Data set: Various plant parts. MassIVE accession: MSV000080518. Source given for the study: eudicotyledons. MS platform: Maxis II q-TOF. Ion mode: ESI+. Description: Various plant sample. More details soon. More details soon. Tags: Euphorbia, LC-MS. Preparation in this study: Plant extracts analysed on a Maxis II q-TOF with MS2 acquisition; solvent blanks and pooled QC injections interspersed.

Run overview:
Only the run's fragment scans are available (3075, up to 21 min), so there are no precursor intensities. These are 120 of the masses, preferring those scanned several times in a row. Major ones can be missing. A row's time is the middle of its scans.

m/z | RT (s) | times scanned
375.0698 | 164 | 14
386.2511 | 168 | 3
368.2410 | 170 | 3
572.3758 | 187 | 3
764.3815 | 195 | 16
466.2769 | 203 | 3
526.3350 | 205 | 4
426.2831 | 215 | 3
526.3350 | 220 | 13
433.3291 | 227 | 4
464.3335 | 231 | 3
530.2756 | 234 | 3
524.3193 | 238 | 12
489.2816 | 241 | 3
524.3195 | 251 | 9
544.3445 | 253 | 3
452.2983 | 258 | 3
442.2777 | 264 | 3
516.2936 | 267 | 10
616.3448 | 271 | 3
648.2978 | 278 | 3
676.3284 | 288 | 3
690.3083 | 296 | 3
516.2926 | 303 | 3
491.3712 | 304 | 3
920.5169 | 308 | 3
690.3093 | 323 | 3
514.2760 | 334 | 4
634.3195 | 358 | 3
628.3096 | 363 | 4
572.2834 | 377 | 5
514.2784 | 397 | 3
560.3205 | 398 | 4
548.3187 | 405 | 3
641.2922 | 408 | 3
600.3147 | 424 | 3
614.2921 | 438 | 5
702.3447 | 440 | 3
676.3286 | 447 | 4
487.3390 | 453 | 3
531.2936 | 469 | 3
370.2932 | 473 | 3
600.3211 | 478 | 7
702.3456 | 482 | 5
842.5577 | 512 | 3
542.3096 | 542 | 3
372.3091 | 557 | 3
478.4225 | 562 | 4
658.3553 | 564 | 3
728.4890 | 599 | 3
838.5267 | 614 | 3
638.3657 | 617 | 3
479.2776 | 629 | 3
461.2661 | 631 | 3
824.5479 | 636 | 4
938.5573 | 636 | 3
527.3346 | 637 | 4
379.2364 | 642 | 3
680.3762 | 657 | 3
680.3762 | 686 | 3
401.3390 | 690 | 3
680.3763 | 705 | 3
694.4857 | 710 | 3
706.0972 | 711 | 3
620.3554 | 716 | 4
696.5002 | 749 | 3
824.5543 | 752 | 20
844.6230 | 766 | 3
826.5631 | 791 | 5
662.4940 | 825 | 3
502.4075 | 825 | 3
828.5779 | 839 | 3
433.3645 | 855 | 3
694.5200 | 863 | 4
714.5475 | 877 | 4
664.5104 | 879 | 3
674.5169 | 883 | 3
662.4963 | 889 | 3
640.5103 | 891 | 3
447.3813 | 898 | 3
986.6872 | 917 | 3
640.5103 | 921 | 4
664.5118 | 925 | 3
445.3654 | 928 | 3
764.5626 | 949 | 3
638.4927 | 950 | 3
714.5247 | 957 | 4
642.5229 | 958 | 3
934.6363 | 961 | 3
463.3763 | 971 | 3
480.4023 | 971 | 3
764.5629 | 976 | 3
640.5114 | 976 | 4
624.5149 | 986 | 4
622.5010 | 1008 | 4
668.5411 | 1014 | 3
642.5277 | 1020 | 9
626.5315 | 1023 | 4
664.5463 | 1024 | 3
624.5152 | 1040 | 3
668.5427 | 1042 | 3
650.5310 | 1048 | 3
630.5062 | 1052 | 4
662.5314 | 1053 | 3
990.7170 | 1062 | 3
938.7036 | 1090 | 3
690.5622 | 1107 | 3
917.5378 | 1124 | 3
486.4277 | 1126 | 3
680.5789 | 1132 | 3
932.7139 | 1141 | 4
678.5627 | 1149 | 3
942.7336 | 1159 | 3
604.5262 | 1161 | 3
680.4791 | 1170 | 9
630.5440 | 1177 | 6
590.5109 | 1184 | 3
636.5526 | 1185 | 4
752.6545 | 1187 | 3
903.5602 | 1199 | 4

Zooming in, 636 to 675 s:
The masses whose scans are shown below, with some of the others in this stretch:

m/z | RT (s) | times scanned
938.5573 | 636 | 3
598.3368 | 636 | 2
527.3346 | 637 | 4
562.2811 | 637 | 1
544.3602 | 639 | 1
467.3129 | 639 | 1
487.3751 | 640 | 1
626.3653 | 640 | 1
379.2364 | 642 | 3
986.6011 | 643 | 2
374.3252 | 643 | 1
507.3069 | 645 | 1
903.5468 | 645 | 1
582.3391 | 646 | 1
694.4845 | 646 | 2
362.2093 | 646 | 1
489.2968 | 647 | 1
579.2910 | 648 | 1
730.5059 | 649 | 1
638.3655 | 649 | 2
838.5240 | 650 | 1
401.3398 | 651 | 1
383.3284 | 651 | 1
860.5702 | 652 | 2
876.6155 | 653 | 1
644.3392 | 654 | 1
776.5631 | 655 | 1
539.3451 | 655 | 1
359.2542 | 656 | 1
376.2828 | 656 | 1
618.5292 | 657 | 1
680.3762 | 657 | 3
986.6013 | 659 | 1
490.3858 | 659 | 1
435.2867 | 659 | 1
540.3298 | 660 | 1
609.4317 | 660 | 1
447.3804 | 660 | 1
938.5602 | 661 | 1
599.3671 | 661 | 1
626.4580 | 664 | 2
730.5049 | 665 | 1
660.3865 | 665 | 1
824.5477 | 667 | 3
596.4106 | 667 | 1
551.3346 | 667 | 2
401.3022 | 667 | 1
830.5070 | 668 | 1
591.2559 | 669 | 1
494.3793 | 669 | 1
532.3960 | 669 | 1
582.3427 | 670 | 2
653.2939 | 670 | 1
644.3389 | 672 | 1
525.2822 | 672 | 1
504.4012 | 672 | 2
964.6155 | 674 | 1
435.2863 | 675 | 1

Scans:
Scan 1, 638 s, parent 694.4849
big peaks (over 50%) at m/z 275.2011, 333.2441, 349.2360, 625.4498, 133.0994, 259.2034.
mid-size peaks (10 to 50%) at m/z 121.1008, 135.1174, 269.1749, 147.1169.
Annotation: Formula candidates: C39H68NO9+, score 0.45.

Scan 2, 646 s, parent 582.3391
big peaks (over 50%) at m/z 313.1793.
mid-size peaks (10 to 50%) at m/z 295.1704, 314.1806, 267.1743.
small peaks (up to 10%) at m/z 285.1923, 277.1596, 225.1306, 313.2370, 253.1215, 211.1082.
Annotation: Ion C34H48NO7+, likely [M+NH4]+ of C34H44O7; structure open. (p = 0.87).
Peak formulas, by exact mass:
253.1215 C17H17O2+
267.1743 C19H23O+
277.1596 C20H21O+
313.1793 C20H25O3+
313.2370 C18H33O4+

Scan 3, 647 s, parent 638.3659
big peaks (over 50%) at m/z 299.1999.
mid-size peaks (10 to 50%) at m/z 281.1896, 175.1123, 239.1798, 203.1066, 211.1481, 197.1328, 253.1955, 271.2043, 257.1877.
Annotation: Tentative composition C37H52NO8+. (p = 0.56).
Peak formulas, by exact mass:
175.1123 C12H15O+
197.1328 C15H17+
203.1066 C13H15O2+
211.1481 C16H19+
239.1798 C18H23+
253.1955 C19H25+
257.1877 C18H25O+
271.2043 C19H27O+
281.1896 C20H25O+
299.1999 C20H27O2+

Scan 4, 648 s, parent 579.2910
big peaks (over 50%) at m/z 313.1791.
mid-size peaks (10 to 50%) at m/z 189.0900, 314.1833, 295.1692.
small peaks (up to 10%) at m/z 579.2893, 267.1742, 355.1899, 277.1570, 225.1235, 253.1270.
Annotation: Tentative composition C34H43O8+. (p = 0.71).
Peak formulas, by exact mass:
189.0900 C12H13O2+
267.1742 C19H23O+
277.1570 C20H21O+
295.1692 C20H23O2+
313.1791 C20H25O3+
355.1899 C22H27O4+
579.2893 C34H43O8+ (precursor)

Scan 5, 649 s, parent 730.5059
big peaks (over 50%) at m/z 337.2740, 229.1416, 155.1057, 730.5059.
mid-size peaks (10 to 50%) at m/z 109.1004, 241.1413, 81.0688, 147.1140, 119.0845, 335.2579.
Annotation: By mass alone: 119.0845 C9H11+, 109.1004 C8H13+, 81.0688 C6H9+.

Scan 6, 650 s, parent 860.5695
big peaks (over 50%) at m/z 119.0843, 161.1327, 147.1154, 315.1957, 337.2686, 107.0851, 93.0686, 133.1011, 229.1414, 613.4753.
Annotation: By mass alone: 107.0851 C8H11+.

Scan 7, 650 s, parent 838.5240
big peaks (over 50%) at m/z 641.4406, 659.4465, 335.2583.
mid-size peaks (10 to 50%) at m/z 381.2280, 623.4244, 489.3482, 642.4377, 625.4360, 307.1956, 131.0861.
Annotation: Tentative composition C45H76NO13+. (p = 0.57).
Peak formulas, by exact mass:
131.0861 C10H11+
335.2583 C21H35O3+
381.2280 C21H33O6+
641.4406 C39H61O7+ loss of C6H15NO6
659.4465 C39H63O8+ loss of C6H13NO5

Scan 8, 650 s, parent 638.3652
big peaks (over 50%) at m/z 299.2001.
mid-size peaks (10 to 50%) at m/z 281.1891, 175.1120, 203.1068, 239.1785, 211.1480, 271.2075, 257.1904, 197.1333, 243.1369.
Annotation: Tentative composition C37H52NO8+. (p = 0.56).
Peak formulas, by exact mass:
175.1120 C12H15O+
203.1068 C13H15O2+
211.1480 C16H19+
239.1785 C18H23+
243.1369 C16H19O2+
257.1904 C18H25O+
281.1891 C20H25O+
299.2001 C20H27O2+

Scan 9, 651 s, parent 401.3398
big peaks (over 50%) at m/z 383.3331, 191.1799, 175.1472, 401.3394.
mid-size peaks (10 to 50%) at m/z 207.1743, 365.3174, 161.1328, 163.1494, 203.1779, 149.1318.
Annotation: Ion C27H45O2+, likely [M+H]+ of C27H44O2; structure open. (p = 0.80).
Possible structures for C27H44O2 [M+H]+ (probability):
CC1(C)C(O)CCC2(C)C1CCC1(C)C2CCC2C1(C)CCC1(C)CCC3OC321: 0.10
CC12CCC(=O)C1C1CCC3C4(C)CCC(O)C(C)(C)C4CCC3(C)C1(C)CC2: 0.09
something else: 0.81
Peak formulas, by exact mass:
149.1318 C11H17+
175.1472 C13H19+
191.1799 C14H23+
203.1779 C15H23+ loss of C12H22O2
207.1743 C14H23O+ loss of C13H22O
365.3174 C27H41+ loss of 2 H2O
401.3394 C27H45O2+ (precursor)

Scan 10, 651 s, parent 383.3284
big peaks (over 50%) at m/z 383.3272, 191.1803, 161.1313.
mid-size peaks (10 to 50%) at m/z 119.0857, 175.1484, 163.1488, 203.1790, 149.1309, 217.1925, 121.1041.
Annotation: The ion is C27H43O+. May be an in-source fragment.

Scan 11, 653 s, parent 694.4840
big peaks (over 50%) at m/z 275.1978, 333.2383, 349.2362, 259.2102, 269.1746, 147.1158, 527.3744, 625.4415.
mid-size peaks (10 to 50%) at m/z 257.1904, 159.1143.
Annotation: No annotation.

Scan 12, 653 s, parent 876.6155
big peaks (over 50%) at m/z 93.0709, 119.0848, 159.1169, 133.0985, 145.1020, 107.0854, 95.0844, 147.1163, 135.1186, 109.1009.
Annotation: By mass alone: 119.0848 C9H11+, 109.1009 C8H13+, 107.0854 C8H11+, 95.0844 C7H11+.

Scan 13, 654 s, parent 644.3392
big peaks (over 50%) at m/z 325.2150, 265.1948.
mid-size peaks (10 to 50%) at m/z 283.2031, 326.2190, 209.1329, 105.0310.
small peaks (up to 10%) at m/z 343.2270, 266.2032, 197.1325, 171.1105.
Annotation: Ion C35H50NO10+, likely [M+NH4]+ of C35H46O10; structure open. (p = 0.91).
Peak formulas, by exact mass:
197.1325 C15H17+
209.1329 C16H17+
265.1948 C20H25+
283.2031 C20H27O+
325.2150 C22H29O2+
343.2270 C22H31O3+

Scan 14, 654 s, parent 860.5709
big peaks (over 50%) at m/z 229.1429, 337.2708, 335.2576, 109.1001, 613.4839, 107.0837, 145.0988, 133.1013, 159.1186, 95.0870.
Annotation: By mass alone: 109.1001 C8H13+.

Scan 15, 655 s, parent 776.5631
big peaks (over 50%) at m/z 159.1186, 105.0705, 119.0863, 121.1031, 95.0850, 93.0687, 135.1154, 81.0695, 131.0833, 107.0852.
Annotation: By mass alone: 107.0852 C8H11+, 105.0705 C8H9+, 95.0850 C7H11+, 81.0695 C6H9+.

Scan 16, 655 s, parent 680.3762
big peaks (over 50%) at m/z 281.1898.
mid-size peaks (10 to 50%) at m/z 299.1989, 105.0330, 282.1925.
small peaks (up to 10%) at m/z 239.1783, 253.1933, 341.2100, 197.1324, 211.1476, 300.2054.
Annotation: Tentative composition C40H50N5O5+. (p = 0.53).
Peak formulas, by exact mass:
105.0330 C7H5O+
197.1324 C15H17+
211.1476 C16H19+
239.1783 C18H23+
253.1933 C19H25+
281.1898 C20H25O+
299.1989 C20H27O2+
300.2054 C18H26N3O+
341.2100 C22H29O3+

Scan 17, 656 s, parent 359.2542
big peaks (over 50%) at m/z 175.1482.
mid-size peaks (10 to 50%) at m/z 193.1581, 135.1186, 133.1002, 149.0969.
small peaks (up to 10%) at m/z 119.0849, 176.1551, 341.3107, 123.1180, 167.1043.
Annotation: Tentative composition C23H35O3+. (p = 0.58).
Peak formulas, by exact mass:
119.0849 C9H11+
175.1482 C13H19+ loss of C10H16O3
193.1581 C13H21O+ loss of C10H14O2

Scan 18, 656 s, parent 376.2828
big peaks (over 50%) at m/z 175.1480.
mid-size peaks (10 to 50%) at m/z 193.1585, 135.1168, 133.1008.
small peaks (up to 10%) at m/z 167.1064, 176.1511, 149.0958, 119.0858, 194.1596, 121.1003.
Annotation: Ion C23H38NO3+, likely [M+NH4]+ of C23H34O3; structure open. (p = 0.85).
Peak formulas, by exact mass:
119.0858 C9H11+
149.0958 C10H13O+
167.1064 C10H15O2+
175.1480 C13H19+
193.1585 C13H21O+ loss of C10H17NO2

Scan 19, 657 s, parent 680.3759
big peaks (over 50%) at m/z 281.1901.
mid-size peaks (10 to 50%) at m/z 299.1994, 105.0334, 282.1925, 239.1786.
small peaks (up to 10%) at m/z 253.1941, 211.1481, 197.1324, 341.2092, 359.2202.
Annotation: Tentative composition C40H50N5O5+. (p = 0.53).
Peak formulas, by exact mass:
105.0334 C7H5O+
197.1324 C15H17+
211.1481 C16H19+
239.1786 C18H23+
253.1941 C19H25+
281.1901 C20H25O+
299.1994 C20H27O2+
341.2092 C22H29O3+

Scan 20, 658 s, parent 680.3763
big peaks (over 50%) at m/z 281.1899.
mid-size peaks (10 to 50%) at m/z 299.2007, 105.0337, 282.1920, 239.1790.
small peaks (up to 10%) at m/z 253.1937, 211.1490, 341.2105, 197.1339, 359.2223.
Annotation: Tentative composition C40H50N5O5+. (p = 0.53).
Peak formulas, by exact mass:
105.0337 C7H5O+
239.1790 C18H23+
253.1937 C19H25+
281.1899 C20H25O+
299.2007 C20H27O2+
341.2105 C22H29O3+

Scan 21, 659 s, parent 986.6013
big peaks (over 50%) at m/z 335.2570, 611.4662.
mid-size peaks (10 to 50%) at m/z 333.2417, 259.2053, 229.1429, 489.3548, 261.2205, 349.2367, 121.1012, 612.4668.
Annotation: Not annotated.

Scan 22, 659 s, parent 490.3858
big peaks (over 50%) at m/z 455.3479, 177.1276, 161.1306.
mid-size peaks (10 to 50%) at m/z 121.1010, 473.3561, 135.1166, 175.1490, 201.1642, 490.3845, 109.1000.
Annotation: Tentative composition C30H52NO4+.

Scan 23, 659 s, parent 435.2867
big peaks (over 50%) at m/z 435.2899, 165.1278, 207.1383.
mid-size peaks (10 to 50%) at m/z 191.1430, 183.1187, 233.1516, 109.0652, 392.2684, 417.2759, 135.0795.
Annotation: Tentative composition C29H39O3+. (p = 0.84).
Peak formulas, by exact mass:
109.0652 C7H9O+
135.0795 C9H11O+
165.1278 C11H17O+
191.1430 C13H19O+
207.1383 C13H19O2+
233.1516 C15H21O2+
392.2684 C27H36O2+•
417.2759 C29H37O2+ loss of H2O
435.2899 C29H39O3+ (precursor)

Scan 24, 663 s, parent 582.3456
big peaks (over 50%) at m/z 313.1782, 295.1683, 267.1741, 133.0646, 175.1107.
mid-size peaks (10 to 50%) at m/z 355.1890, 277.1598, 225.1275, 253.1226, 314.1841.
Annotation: No annotation.

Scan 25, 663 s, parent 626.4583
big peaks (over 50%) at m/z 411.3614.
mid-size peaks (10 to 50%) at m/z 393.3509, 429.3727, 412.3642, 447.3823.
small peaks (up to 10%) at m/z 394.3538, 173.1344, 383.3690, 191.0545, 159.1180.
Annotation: Ion C35H64NO8+, likely [M+NH4]+ of C35H60O8; structure open. Much of the strong signal is not assigned to this ion.

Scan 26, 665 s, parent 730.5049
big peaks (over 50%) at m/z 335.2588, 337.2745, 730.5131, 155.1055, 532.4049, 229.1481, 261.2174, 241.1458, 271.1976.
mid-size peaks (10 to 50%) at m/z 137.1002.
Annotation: Not annotated.

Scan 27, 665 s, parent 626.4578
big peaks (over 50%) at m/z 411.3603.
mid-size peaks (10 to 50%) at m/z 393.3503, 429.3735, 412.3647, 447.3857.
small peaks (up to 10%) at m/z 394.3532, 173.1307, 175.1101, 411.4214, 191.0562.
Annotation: Ion C35H64NO8+, likely [M+NH4]+ of C35H60O8; structure open. Much of the strong signal is not assigned to this ion.

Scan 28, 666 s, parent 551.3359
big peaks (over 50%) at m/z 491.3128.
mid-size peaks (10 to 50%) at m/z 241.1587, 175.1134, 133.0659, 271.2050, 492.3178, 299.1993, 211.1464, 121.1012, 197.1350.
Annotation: No annotation.

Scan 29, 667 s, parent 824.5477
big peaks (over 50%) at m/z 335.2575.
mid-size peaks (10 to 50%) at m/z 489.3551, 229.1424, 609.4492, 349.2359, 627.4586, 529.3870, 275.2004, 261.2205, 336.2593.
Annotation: No annotation.

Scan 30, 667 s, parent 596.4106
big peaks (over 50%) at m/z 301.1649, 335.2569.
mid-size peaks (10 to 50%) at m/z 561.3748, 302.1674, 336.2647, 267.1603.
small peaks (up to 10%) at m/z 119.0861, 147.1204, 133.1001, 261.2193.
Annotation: Tentative composition C33H58NO8+. (p = 0.54).
Peak formulas, by exact mass:
119.0861 C9H11+
261.2193 C18H29O+
267.1603 C18H21NO+•
301.1649 C15H25O6+
335.2569 C21H35O3+
336.2647 C21H36O3+•
561.3748 C33H53O7+ loss of H2O + NH3

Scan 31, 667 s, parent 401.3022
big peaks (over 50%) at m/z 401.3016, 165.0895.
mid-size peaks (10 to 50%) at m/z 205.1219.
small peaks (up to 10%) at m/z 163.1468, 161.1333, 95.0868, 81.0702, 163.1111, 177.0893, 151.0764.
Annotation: Tentative composition C26H41O3+. (p = 0.88).
Peak formulas, by exact mass:
81.0702 C6H9+
163.1111 C11H15O+
163.1468 C12H19+
165.0895 C10H13O2+
205.1219 C13H17O2+ loss of C13H24O
401.3016 C26H41O3+ (precursor)

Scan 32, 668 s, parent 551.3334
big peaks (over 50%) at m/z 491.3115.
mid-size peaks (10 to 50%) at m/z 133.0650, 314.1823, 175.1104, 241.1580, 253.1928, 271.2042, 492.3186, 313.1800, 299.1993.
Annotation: Not annotated.

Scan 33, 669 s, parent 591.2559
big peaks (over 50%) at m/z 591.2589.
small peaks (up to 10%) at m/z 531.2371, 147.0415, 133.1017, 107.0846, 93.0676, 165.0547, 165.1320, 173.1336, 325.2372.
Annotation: Precursor loses C2H4O2 to 531.2371. By mass alone: 107.0846 C8H11+.

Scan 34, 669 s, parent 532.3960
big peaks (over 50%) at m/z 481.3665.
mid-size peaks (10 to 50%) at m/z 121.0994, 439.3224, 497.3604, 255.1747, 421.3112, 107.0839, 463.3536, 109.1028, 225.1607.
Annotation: Tentative composition C32H54NO5+.

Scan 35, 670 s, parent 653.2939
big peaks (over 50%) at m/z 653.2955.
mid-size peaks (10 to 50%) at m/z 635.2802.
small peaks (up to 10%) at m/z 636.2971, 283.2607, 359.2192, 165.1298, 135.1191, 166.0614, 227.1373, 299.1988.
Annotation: Not annotated.

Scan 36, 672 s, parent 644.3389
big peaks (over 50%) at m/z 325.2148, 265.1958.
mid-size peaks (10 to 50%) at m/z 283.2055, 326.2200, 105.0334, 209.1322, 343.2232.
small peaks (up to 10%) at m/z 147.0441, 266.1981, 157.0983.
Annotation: Ion C35H50NO10+, likely [M+NH4]+ of C35H46O10; structure open. (p = 0.90).
Peak formulas, by exact mass:
105.0334 C7H5O+
147.0441 C9H7O2+
209.1322 C16H17+
265.1958 C20H25+
283.2055 C20H27O+
325.2148 C22H29O2+

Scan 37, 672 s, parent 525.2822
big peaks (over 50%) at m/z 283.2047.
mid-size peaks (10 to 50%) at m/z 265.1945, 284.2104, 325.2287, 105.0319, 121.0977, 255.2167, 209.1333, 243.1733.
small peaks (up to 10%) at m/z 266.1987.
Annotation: Unknown.

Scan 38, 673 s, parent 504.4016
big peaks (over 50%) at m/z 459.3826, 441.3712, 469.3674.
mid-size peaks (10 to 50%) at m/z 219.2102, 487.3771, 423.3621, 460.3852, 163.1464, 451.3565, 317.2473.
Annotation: The ion is C31H54NO4+. (p = 0.98).
Peak formulas, by exact mass:
219.2102 C16H27+
317.2473 C21H33O2+ loss of C10H21NO2
423.3621 C30H47O+
441.3712 C30H49O2+ loss of CH5NO2
451.3565 C31H47O2+ loss of 2 H2O + NH3
459.3826 C30H51O3+ loss of CH3NO
469.3674 C31H49O3+ loss of H2O + NH3
487.3771 C31H51O4+ loss of NH3

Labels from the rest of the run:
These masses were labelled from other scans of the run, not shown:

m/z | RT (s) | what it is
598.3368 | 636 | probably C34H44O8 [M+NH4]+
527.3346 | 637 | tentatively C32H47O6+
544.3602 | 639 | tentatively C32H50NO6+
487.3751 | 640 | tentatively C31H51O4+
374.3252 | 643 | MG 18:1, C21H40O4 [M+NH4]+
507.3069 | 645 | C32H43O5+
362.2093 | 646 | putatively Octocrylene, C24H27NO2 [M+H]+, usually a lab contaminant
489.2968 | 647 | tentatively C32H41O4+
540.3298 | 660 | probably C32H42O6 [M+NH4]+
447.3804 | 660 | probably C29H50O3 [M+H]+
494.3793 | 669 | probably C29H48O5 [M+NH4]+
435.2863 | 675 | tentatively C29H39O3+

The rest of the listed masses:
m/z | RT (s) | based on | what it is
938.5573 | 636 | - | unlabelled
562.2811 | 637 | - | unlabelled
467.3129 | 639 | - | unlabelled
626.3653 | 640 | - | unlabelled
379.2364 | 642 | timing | probably [M+NH4]+ of the molecule that gives 362.2093 (putatively Octocrylene), usually a lab contaminant
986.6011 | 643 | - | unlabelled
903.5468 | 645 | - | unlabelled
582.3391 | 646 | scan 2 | probably C34H44O7 [M+NH4]+
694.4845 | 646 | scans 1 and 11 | unlabelled
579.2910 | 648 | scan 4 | tentatively C34H43O8+
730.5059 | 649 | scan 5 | unlabelled
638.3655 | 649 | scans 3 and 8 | tentatively C37H52NO8+
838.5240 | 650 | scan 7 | tentatively C45H76NO13+
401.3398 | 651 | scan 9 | probably C27H44O2 [M+H]+
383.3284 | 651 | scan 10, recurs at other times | probably C27H43O+ (perhaps background, or a peak's tail)
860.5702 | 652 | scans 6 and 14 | unlabelled
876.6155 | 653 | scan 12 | unlabelled
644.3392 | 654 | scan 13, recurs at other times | probably C35H46O10 [M+NH4]+ (perhaps background, or a peak's tail)
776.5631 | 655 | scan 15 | unlabelled
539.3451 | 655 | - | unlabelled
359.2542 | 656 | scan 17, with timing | probably [M+H]+ of the molecule that gives 376.2828 (C23H34O3)
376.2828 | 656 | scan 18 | probably C23H34O3 [M+NH4]+
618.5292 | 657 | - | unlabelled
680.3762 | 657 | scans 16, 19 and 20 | tentatively C40H50N5O5+
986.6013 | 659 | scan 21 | unlabelled
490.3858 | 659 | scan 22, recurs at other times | tentatively C30H52NO4+ (perhaps background, or a peak's tail)
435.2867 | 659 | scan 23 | tentatively C29H39O3+
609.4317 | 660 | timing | probably [M+H]+ of the molecule that gives 626.4580 (C35H60O8)
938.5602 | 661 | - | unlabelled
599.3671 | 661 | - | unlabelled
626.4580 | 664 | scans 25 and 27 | probably C35H60O8 [M+NH4]+ (the spectrum may be mixed)
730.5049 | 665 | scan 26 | unlabelled
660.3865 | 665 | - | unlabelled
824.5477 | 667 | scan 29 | unlabelled
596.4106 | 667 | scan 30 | tentatively C33H58NO8+
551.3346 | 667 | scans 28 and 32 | unlabelled
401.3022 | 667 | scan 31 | tentatively C26H41O3+
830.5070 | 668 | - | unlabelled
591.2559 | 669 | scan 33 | unlabelled
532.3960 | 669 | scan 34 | tentatively C32H54NO5+
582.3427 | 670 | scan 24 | unlabelled
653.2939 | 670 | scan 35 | unlabelled
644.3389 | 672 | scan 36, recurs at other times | probably C35H46O10 [M+NH4]+ (perhaps background, or a peak's tail)
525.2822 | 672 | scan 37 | unlabelled
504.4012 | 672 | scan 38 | C31H54NO4+
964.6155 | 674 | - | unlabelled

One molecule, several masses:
- At 646 s, 2 masses probably come from one molecule, putatively Octocrylene (C24H27NO2), usually a lab contaminant: 362.2093 [M+H]+ and 379.2364 [M+NH4]+.
- At 656 s, 2 masses probably come from one molecule, C23H34O3: 376.2828 [M+NH4]+ and 359.2542 [M+H]+.
- At 664 s, 2 masses probably come from one molecule, C35H60O8: 626.4580 [M+NH4]+ and 609.4317 [M+H]+.